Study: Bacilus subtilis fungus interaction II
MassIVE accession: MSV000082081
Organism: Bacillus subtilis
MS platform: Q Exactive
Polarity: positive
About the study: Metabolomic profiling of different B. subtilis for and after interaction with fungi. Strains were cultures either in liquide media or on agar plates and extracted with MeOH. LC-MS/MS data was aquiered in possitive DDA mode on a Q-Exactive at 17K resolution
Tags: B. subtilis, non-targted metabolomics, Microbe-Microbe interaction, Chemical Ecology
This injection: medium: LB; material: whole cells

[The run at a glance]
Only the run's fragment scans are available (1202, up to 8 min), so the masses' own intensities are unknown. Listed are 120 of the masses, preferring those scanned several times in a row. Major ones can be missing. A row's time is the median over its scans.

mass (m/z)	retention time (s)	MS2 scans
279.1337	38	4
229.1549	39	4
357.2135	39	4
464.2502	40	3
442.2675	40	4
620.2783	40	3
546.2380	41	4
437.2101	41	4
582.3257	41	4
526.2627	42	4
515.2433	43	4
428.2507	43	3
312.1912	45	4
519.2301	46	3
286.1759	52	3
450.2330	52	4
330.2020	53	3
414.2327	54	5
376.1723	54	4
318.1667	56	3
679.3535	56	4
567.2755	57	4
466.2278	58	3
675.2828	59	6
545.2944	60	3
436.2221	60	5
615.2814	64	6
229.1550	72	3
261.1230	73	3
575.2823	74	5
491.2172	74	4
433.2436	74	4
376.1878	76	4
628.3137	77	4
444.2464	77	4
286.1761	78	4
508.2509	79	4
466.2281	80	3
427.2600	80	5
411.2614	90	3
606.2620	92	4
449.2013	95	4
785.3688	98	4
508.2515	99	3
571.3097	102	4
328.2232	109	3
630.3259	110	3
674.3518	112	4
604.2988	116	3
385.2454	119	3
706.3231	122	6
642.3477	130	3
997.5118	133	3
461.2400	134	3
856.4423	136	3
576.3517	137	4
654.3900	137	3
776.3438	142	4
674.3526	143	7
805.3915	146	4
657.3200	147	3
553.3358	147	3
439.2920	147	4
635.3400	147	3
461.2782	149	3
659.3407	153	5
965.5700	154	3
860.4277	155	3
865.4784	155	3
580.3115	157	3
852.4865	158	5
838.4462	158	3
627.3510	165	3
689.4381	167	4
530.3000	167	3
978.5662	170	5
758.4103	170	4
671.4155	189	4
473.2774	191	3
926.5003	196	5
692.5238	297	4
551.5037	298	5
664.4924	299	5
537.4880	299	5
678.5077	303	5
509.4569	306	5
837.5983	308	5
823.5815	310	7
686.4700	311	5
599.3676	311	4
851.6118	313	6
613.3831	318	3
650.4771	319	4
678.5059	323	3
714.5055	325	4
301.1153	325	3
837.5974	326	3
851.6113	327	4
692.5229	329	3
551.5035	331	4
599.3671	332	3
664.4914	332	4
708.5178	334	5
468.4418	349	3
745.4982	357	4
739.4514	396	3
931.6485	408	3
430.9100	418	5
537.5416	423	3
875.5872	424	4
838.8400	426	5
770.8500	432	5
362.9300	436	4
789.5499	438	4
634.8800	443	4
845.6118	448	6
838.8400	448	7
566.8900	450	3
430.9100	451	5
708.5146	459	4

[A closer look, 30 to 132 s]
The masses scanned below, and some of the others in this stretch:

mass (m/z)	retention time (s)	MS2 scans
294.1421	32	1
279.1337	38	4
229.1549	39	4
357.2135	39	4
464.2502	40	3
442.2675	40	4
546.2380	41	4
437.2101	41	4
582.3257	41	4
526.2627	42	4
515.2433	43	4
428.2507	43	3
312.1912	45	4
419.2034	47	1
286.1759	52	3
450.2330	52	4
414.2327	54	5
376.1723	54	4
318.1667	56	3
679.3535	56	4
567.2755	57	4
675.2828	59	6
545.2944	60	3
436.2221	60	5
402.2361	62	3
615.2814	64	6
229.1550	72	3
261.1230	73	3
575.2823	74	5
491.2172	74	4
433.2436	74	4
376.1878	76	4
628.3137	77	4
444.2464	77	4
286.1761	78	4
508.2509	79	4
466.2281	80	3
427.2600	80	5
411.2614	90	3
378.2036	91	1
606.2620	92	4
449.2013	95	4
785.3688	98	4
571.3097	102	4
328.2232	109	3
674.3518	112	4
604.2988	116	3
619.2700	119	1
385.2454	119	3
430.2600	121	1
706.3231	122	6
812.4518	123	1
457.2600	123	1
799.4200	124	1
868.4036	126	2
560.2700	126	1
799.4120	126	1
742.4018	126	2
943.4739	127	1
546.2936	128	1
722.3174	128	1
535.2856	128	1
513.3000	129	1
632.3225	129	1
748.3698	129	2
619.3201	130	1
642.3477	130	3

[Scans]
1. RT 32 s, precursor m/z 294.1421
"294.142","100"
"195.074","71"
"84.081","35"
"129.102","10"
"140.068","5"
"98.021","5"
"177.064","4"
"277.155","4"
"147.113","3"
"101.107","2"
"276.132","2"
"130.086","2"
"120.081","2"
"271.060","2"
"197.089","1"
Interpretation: [M+Na]+ of C12H21N3O4; a weak lead is Gly-Pro-Val, CC(C)C(NC(=O)C1CCCN1C(=O)CN)C(=O)O or something close to it. (p = 0.68). Class: Polypeptides. Another ion of the same compound would help confirm this.
Peak formulas, by exact mass: m/z 84.081 C5H10N+; m/z 98.021 C2H5NNaO2+; m/z 129.102 C6H13N2O+; m/z 140.068 C5H11NNaO2+; m/z 147.113 C6H15N2O2+; m/z 177.064 C7H10N2NaO2+; m/z 195.074 C7H12N2NaO3+ loss of C5H9NO; m/z 294.142 C12H21N3NaO4+ precursor

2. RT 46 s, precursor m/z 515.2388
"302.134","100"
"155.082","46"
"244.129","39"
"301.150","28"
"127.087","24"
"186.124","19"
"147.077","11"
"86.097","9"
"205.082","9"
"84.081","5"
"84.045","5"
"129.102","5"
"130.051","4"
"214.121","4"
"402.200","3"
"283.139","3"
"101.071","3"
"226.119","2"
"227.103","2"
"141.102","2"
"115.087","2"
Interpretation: Fragments with one fitting formula: 155.082 C7H11N2O2+, 147.077 C5H11N2O3+, 127.087 C6H11N2O+, 86.097 C5H12N+, 84.081 C5H10N+, 84.045 C4H6NO+.

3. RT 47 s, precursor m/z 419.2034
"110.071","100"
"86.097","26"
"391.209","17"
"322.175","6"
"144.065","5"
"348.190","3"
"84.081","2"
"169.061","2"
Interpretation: Ion C17H28N6NaO5+, likely [M+Na]+ of C17H28N6O5; structure open. (p = 0.87). Class: Polypeptides. Another ion of the same compound would help confirm this.
Peak formulas, by exact mass: m/z 86.097 C5H12N+; m/z 110.071 C5H8N3+; m/z 144.065 C6H10NO3+; m/z 322.175 C14H25N3NaO4+ loss of C3H3N3O

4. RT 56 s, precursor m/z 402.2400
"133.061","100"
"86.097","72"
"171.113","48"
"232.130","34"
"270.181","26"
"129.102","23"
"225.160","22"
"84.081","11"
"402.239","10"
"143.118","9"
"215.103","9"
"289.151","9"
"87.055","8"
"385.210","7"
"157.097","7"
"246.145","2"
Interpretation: Formula candidates: C22H32N3O4+, score 0.72. If right, neutral C22H31N3O4, [M+H]+. If C22H32N3O4+: peaks explained: 270.181 C13H24N3O3+, 232.130 C9H18N3O4+, 225.160 C12H21N2O2+, 215.103 C9H15N2O4+, 171.113 C8H15N2O2+, 157.097 C7H13N2O2+, 143.118 C7H15N2O+, 133.061 C4H9N2O3+, 129.102 C6H13N2O+, 87.055 C3H7N2O+, 86.097 C5H12N+, 84.081 C5H10N+.

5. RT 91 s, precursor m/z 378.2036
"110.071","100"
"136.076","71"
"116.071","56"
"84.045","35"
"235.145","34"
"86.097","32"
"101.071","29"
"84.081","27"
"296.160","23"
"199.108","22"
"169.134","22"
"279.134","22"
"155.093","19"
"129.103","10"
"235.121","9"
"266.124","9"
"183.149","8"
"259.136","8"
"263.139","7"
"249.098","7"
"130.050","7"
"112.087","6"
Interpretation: [M+H]+ of C19H27N3O5; a weak lead is Tyr-Val-Pro, CC(C)C(NC(=O)C(N)Cc1ccc(O)cc1)C(=O)N1CCCC1C(=O)O or something close to it. (p = 0.51). Class: Carboxylic acids and derivatives.
Peak formulas, by exact mass: m/z 84.045 C4H6NO+; m/z 84.081 C5H10N+; m/z 86.097 C5H12N+; m/z 101.071 C4H9N2O+; m/z 110.071 C5H8N3+; m/z 112.087 C5H10N3+; m/z 116.071 C5H10NO2+; m/z 129.103 C6H13N2O+; m/z 130.050 C5H8NO3+; m/z 136.076 C8H10NO+; m/z 169.134 C9H17N2O+; m/z 183.149 C10H19N2O+; m/z 199.108 C9H15N2O3+; m/z 235.145 C13H19N2O2+; m/z 263.139 C14H19N2O3+; m/z 279.134 C14H19N2O4+ loss of C5H9NO; m/z 296.160 C14H22N3O4+ loss of C5H6O
Candidates for C19H27N3O5 [M+H]+, with the chance of each: Tyr-Val-Pro, CC(C)C(NC(=O)C(N)Cc1ccc(O)cc1)C(=O)N1CCCC1C(=O)O (0.10); Val-Tyr-Pro, CC(C)C(N)C(=O)NC(Cc1ccc(O)cc1)C(=O)N1CCCC1C(=O)O (0.09); not listed (0.81)

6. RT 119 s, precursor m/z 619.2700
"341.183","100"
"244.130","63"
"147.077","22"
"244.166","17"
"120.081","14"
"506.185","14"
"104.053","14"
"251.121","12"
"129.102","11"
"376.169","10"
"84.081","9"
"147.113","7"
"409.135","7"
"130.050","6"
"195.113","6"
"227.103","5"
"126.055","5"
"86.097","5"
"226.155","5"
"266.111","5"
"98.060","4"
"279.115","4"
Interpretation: Ion C26H40N6NaO10+, likely [M+Na]+ of C26H40N6O10; structure open. Another ion of the same compound would help confirm this. (p = 0.89).
Peak formulas, by exact mass: m/z 84.081 C5H10N+; m/z 86.097 C5H12N+; m/z 98.060 C5H8NO+; m/z 120.081 C8H10N+; m/z 126.055 C6H8NO2+; m/z 129.102 C6H13N2O+; m/z 130.050 C5H8NO3+; m/z 147.077 C5H11N2O3+; m/z 147.113 C6H15N2O2+; m/z 195.113 C10H15N2O2+; m/z 226.155 C11H20N3O2+; m/z 244.130 C10H18N3O4+; m/z 244.166 C11H22N3O3+; m/z 506.185 C20H29N5NaO9+

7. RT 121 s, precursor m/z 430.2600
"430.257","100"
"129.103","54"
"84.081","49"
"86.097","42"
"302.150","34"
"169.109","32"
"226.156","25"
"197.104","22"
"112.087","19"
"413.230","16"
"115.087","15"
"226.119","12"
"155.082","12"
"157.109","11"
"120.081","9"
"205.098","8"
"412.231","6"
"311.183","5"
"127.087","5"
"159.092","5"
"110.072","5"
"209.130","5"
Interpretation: Fragments with one fitting formula: 159.092 C10H11N2+, 155.082 C7H11N2O2+, 129.103 C6H13N2O+, 127.087 C6H11N2O+, 120.081 C8H10N+, 115.087 C5H11N2O+, 112.087 C5H10N3+, 86.097 C5H12N+, 84.081 C5H10N+.

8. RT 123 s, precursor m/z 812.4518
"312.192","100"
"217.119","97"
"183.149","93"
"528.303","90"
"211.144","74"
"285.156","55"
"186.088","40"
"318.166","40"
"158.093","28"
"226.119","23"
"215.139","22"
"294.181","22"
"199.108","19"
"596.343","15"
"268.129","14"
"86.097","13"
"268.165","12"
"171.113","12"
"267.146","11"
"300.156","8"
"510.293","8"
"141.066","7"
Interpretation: Best ion formula, uncertain: C36H62N9O12+. (p = 0.74).
Peak formulas, by exact mass: m/z 86.097 C5H12N+; m/z 141.066 C6H9N2O2+; m/z 158.093 C6H12N3O2+; m/z 171.113 C8H15N2O2+; m/z 183.149 C10H19N2O+; m/z 186.088 C7H12N3O3+; m/z 199.108 C9H15N2O3+; m/z 211.144 C11H19N2O2+; m/z 215.139 C10H19N2O3+; m/z 217.119 C9H17N2O4+; m/z 226.119 C10H16N3O3+; m/z 267.146 C12H19N4O3+; m/z 268.129 C12H18N3O4+; m/z 268.165 C13H22N3O3+; m/z 294.181 C15H24N3O3+; m/z 312.192 C15H26N3O4+

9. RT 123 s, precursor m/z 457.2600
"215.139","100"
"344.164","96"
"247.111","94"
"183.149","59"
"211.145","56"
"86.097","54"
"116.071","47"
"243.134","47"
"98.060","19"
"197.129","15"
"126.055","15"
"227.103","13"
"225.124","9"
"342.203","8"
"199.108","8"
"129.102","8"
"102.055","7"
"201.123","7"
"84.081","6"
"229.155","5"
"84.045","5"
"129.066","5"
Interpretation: Fragments with one fitting formula: 129.102 C6H13N2O+, 126.055 C6H8NO2+, 116.071 C5H10NO2+, 102.055 C4H8NO2+, 98.060 C5H8NO+, 86.097 C5H12N+, 84.081 C5H10N+. Formula candidates: C20H37N6O4S+, score 0.14.

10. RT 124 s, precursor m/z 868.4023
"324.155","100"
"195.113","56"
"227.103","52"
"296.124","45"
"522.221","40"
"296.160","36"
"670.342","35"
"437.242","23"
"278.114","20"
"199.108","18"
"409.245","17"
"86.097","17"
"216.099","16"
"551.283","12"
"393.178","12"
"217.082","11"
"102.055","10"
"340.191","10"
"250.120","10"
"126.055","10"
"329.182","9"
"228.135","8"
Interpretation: Best ion formula, uncertain: C37H58N9O15+. This scan alone may not settle the call. (p = 0.73).
Peak formulas, by exact mass: m/z 86.097 C5H12N+; m/z 102.055 C4H8NO2+; m/z 126.055 C6H8NO2+; m/z 195.113 C10H15N2O2+; m/z 199.108 C9H15N2O3+; m/z 217.082 C8H13N2O5+; m/z 227.103 C10H15N2O4+; m/z 228.135 C10H18N3O3+; m/z 296.124 C13H18N3O5+; m/z 296.160 C14H22N3O4+; m/z 324.155 C15H22N3O5+; m/z 340.191 C21H26NO3+

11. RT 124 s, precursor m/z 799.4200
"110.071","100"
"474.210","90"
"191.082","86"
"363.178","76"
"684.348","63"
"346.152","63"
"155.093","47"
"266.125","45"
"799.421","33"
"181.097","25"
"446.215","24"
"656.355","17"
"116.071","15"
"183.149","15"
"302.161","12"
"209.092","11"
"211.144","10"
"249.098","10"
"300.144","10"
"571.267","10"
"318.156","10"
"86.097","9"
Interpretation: Fragments with one fitting formula: 155.093 C6H11N4O+, 116.071 C5H10NO2+, 110.071 C5H8N3+, 86.097 C5H12N+.

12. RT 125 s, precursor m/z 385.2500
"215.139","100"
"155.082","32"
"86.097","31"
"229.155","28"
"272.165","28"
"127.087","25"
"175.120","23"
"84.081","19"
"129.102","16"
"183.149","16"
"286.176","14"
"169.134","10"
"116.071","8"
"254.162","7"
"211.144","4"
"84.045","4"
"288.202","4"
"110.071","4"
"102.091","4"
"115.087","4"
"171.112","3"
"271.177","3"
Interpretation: Fragments with one fitting formula: 169.134 C9H17N2O+, 155.082 C7H11N2O2+, 127.087 C6H11N2O+, 116.071 C5H10NO2+, 86.097 C5H12N+, 84.081 C5H10N+. Formula candidates: C23H33N2O3+, score 0.27.

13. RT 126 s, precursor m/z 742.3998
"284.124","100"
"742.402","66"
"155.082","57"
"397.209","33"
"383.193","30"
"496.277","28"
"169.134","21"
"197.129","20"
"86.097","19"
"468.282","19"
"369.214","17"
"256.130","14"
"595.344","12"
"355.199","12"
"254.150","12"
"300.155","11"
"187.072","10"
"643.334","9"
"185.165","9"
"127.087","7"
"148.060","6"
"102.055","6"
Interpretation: [M+H]+ of C33H55N7O12; a weak lead is CCC(C)C(NC(=O)C(CCC(=O)O)NC(=O)CNC(=O)C1CCCN1C(=O)C(N)C(C)C)C(=O)NC(C(=O)NC(CCC(=O)O)C(=O)O)C(C)C or something close to it. (p = 0.55).
Peak formulas, by exact mass: m/z 86.097 C5H12N+; m/z 102.055 C4H8NO2+; m/z 127.087 C6H11N2O+; m/z 148.060 C5H10NO4+; m/z 155.082 C7H11N2O2+; m/z 169.134 C9H17N2O+; m/z 185.165 C10H21N2O+; m/z 187.072 C7H11N2O4+; m/z 197.129 C10H17N2O2+; m/z 254.150 C12H20N3O3+; m/z 284.124 C12H18N3O5+; m/z 300.155 C13H22N3O5+; m/z 742.402 C33H56N7O12+ precursor

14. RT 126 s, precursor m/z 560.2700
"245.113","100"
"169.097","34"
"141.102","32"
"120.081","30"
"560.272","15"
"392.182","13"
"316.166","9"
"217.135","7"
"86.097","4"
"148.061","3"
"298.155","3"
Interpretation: Likely CC(N)C(=O)N1CCCC1C(=O)NC(Cc1ccccc1)C(=O)N1CCCC1C(=O)NC(CCC(=O)O)C(=O)O or a close isomer (C27H37N5O8, [M+H]+). (p = 0.77). Class: Polypeptides.
Peak formulas, by exact mass: m/z 120.081 C8H10N+; m/z 141.102 C7H13N2O+; m/z 169.097 C8H13N2O2+; m/z 217.135 C13H17N2O+; m/z 245.113 C10H17N2O5+; m/z 316.166 C17H22N3O3+; m/z 392.182 C19H26N3O6+; m/z 560.272 C27H38N5O8+ precursor

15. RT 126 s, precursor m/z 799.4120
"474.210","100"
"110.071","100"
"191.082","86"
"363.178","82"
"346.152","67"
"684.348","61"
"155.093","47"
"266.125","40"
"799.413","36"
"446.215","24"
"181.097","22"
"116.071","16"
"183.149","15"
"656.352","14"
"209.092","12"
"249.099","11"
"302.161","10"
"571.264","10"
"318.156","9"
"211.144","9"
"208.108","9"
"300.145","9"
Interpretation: Fragments with one fitting formula: 155.093 C6H11N4O+, 116.071 C5H10NO2+, 110.071 C5H8N3+.

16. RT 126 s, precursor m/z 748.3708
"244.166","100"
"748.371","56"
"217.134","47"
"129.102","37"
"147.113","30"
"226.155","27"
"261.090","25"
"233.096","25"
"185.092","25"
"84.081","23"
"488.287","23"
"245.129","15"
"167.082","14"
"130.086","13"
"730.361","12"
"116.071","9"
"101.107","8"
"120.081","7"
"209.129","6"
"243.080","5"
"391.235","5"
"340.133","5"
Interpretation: Likely CSCCC(NC(=O)C(N)CCC(=O)O)C(=O)N1CCCC1C(=O)NC(Cc1ccccc1)C(=O)N1CCCC1C(=O)NC(CCCCN)C(=O)O or a close isomer (C35H53N7O9S, [M+H]+). (p = 0.78). Class: Polypeptides.
Peak formulas, by exact mass: m/z 84.081 C5H10N+; m/z 101.107 C5H13N2+; m/z 116.071 C5H10NO2+; m/z 120.081 C8H10N+; m/z 129.102 C6H13N2O+; m/z 130.086 C6H12NO2+; m/z 147.113 C6H15N2O2+; m/z 167.082 C8H11N2O2+; m/z 185.092 C8H13N2O3+; m/z 209.129 C11H17N2O2+; m/z 217.134 C13H17N2O+; m/z 226.155 C11H20N3O2+; m/z 244.166 C11H22N3O3+; m/z 245.129 C14H17N2O2+; m/z 730.361 C35H52N7O8S+ loss of H2O; m/z 748.371 C35H54N7O9S+ precursor

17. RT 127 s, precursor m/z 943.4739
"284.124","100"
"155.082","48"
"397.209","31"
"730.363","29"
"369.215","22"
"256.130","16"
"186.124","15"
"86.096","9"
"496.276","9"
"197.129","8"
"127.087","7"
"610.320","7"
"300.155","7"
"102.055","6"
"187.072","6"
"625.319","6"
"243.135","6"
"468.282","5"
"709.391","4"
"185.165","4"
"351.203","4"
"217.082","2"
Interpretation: Best ion formula, uncertain: C40H67N10O16+. (p = 0.55).
Peak formulas, by exact mass: m/z 86.096 C5H12N+; m/z 102.055 C4H8NO2+; m/z 127.087 C6H11N2O+; m/z 155.082 C7H11N2O2+; m/z 185.165 C10H21N2O+; m/z 186.124 C8H16N3O2+; m/z 197.129 C10H17N2O2+; m/z 284.124 C12H18N3O5+; m/z 300.155 C13H22N3O5+

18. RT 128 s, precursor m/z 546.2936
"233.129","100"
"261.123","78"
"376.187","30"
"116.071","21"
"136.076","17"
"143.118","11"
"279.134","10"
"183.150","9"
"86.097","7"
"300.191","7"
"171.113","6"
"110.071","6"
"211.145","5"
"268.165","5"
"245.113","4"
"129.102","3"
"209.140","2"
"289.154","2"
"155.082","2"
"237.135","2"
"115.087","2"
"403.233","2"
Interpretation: [M+H]+ of C27H39N5O7; a weak lead is CC(N)C(=O)NC(C(=O)N1CCCC1C(=O)NC(Cc1ccc(O)cc1)C(=O)N1CCCC1C(=O)O)C(C)C or something close to it. (p = 0.62). Class: Polypeptides.
Peak formulas, by exact mass: m/z 86.097 C5H12N+; m/z 110.071 C5H8N3+; m/z 116.071 C5H10NO2+; m/z 136.076 C8H10NO+; m/z 143.118 C7H15N2O+; m/z 171.113 C8H15N2O2+; m/z 183.150 C10H19N2O+; m/z 211.145 C11H19N2O2+; m/z 233.129 C13H17N2O2+; m/z 261.123 C14H17N2O3+; m/z 268.165 C13H22N3O3+; m/z 279.134 C14H19N2O4+; m/z 300.191 C14H26N3O4+; m/z 376.187 C19H26N3O5+

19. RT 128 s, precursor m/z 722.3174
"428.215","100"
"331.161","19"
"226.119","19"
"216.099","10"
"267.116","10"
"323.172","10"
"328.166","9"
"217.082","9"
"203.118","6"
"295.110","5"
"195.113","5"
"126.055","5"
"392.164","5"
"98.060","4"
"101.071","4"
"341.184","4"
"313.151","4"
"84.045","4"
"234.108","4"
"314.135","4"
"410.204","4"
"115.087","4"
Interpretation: Best ion formula, uncertain: C32H48N7O10S+. (p = 0.67).
Peak formulas, by exact mass: m/z 98.060 C5H8NO+; m/z 101.071 C4H9N2O+; m/z 126.055 C6H8NO2+; m/z 195.113 C10H15N2O2+; m/z 203.118 C12H15N2O+; m/z 217.082 C8H13N2O5+; m/z 226.119 C10H16N3O3+; m/z 313.151 C13H21N4O5+; m/z 323.172 C15H23N4O4+; m/z 428.215 C18H30N5O7+
Candidates for C32H47N7O10S [M+H]+, with the chance of each: CS(=O)CCC(N)C(=O)NC(Cc1ccccc1)C(=O)N1CCCC1C(=O)N1CCCC1C(=O)NC(CCC(N)=O)C(=O)NC(CO)C(=O)O (in silico) (0.10); not listed (0.90)

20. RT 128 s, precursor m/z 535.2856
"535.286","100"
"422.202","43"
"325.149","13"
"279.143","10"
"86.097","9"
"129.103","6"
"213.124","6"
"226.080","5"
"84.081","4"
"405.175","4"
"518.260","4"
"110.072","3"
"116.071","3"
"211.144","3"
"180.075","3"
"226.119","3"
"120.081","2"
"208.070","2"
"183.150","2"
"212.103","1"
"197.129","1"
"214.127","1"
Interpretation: Best ion formula, uncertain: C23H40N6NaO7+. (p = 0.84).
Peak formulas, by exact mass: m/z 84.081 C5H10N+; m/z 86.097 C5H12N+; m/z 110.072 C5H8N3+; m/z 116.071 C5H10NO2+; m/z 129.103 C6H13N2O+; m/z 180.075 C6H11N3NaO2+; m/z 211.144 C11H19N2O2+; m/z 226.080 C7H13N3NaO4+; m/z 226.119 C10H16N3O3+; m/z 325.149 C12H22N4NaO5+; m/z 405.175 C17H26N4NaO6+; m/z 422.202 C17H29N5NaO6+; m/z 518.260 C23H37N5NaO7+ loss of NH3; m/z 535.286 C23H40N6NaO7+ precursor

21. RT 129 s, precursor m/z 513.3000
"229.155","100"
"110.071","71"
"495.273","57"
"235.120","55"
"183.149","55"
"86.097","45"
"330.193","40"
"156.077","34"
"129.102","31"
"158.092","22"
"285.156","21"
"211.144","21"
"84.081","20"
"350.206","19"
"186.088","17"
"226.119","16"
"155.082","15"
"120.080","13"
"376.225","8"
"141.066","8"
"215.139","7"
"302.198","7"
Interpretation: Fragments with one fitting formula: 158.092 C6H12N3O2+, 156.077 C6H10N3O2+, 155.082 C7H11N2O2+, 141.066 C6H9N2O2+, 120.080 C8H10N+, 110.071 C5H8N3+, 86.097 C5H12N+, 84.081 C5H10N+.

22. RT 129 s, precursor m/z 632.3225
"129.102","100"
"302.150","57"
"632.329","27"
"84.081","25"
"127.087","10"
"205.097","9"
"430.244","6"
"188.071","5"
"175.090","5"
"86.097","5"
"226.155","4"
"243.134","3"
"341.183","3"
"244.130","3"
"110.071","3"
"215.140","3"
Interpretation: Likely CSCCC(NC(=O)C(C)N)C(=O)NC(CCCCN)C(=O)N1CCCC1C(=O)NC(Cc1c[nH]c2ccccc12)C(=O)O or a close isomer (C30H45N7O6S, [M+H]+). (p = 0.71). Class: Polypeptides.
Peak formulas, by exact mass: m/z 84.081 C5H10N+; m/z 86.097 C5H12N+; m/z 127.087 C6H11N2O+; m/z 129.102 C6H13N2O+; m/z 175.090 C7H15N2OS+; m/z 205.097 C11H13N2O2+; m/z 632.329 C30H46N7O6S+ precursor

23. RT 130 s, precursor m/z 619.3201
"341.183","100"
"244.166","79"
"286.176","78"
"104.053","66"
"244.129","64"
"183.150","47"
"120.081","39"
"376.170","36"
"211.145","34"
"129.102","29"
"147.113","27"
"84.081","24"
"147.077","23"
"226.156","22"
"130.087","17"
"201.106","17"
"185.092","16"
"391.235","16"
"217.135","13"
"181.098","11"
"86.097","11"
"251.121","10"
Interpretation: Fragments with one fitting formula: 147.113 C6H15N2O2+, 147.077 C5H11N2O3+, 130.087 C6H12NO2+, 129.102 C6H13N2O+, 120.081 C8H10N+, 86.097 C5H12N+, 84.081 C5H10N+.

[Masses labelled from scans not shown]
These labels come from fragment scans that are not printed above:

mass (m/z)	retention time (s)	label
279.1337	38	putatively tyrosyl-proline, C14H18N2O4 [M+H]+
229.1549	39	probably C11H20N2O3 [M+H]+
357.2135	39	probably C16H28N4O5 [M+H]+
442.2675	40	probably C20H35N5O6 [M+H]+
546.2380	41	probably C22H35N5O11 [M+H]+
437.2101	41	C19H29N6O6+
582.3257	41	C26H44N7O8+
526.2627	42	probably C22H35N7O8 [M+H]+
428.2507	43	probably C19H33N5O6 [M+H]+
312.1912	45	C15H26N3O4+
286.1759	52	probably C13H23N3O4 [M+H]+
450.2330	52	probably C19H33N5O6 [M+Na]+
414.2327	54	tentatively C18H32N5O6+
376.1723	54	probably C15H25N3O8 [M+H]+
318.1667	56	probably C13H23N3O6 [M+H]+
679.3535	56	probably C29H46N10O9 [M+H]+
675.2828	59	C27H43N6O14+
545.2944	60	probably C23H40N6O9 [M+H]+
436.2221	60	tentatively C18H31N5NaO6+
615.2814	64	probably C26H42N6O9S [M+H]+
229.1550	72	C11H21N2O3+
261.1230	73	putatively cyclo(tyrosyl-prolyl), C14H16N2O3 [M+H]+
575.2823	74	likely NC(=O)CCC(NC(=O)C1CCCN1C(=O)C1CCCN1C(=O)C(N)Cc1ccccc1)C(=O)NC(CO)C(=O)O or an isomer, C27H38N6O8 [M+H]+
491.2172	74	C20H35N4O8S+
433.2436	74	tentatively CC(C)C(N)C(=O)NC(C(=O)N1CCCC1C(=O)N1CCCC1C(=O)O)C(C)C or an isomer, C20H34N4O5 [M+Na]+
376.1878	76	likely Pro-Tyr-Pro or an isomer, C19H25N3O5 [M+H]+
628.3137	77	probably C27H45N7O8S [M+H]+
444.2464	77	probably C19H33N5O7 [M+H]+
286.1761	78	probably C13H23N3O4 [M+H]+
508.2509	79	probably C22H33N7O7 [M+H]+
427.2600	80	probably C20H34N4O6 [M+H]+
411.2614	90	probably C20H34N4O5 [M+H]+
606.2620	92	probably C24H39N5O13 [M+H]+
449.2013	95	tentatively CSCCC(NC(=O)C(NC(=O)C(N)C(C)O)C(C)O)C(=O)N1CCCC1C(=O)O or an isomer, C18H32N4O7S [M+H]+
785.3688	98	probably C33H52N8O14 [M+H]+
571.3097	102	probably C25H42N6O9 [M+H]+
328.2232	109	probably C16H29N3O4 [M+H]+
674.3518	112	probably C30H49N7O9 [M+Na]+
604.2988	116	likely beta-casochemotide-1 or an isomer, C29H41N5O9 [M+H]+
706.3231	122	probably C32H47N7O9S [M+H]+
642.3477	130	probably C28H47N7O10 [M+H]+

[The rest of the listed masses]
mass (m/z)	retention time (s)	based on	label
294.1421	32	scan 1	tentatively Gly-Pro-Val or an isomer, C12H21N3O4 [M+Na]+
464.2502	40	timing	probably [M+Na]+ of the molecule that gives 442.2675 (C20H35N5O6)
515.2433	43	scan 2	not assigned
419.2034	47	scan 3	probably C17H28N6O5 [M+Na]+
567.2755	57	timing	probably [M+Na]+ of the molecule that gives 545.2944 (C23H40N6O9)
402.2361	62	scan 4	not assigned
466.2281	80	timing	probably [M+Na]+ of the molecule that gives 444.2464 (C19H33N5O7)
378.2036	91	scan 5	tentatively Tyr-Val-Pro or an isomer, C19H27N3O5 [M+H]+
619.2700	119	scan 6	probably C26H40N6O10 [M+Na]+
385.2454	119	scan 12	not assigned
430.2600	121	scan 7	not assigned
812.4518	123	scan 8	tentatively C36H62N9O12+
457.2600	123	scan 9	not assigned
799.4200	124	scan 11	not assigned
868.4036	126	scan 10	tentatively C37H58N9O15+
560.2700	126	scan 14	likely CC(N)C(=O)N1CCCC1C(=O)NC(Cc1ccccc1)C(=O)N1CCCC1C(=O)NC(CCC(=O)O)C(=O)O or an isomer, C27H37N5O8 [M+H]+
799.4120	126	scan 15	not assigned
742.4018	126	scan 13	tentatively CCC(C)C(NC(=O)C(CCC(=O)O)NC(=O)CNC(=O)C1CCCN1C(=O)C(N)C(C)C)C(=O)NC(C(=O)NC(CCC(=O)O)C(=O)O)C(C)C or an isomer, C33H55N7O12 [M+H]+
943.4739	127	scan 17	tentatively C40H67N10O16+
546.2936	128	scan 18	tentatively CC(N)C(=O)NC(C(=O)N1CCCC1C(=O)NC(Cc1ccc(O)cc1)C(=O)N1CCCC1C(=O)O)C(C)C or an isomer, C27H39N5O7 [M+H]+
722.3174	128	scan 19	tentatively C32H48N7O10S+
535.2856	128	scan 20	tentatively C23H40N6NaO7+
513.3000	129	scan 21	not assigned
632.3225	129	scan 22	likely CSCCC(NC(=O)C(C)N)C(=O)NC(CCCCN)C(=O)N1CCCC1C(=O)NC(Cc1c[nH]c2ccccc12)C(=O)O or an isomer, C30H45N7O6S [M+H]+
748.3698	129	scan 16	likely CSCCC(NC(=O)C(N)CCC(=O)O)C(=O)N1CCCC1C(=O)NC(Cc1ccccc1)C(=O)N1CCCC1C(=O)NC(CCCCN)C(=O)O or an isomer, C35H53N7O9S [M+H]+
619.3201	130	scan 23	not assigned

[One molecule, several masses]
- At 40 s, 2 masses probably come from one molecule, C20H35N5O6: 442.2675 [M+H]+ and 464.2502 [M+Na]+.
- At 60 s, 2 masses probably come from one molecule, C23H40N6O9: 545.2944 [M+H]+ and 567.2755 [M+Na]+.
- At 77 s, 2 masses probably come from one molecule, C19H33N5O7: 444.2464 [M+H]+ and 466.2281 [M+Na]+.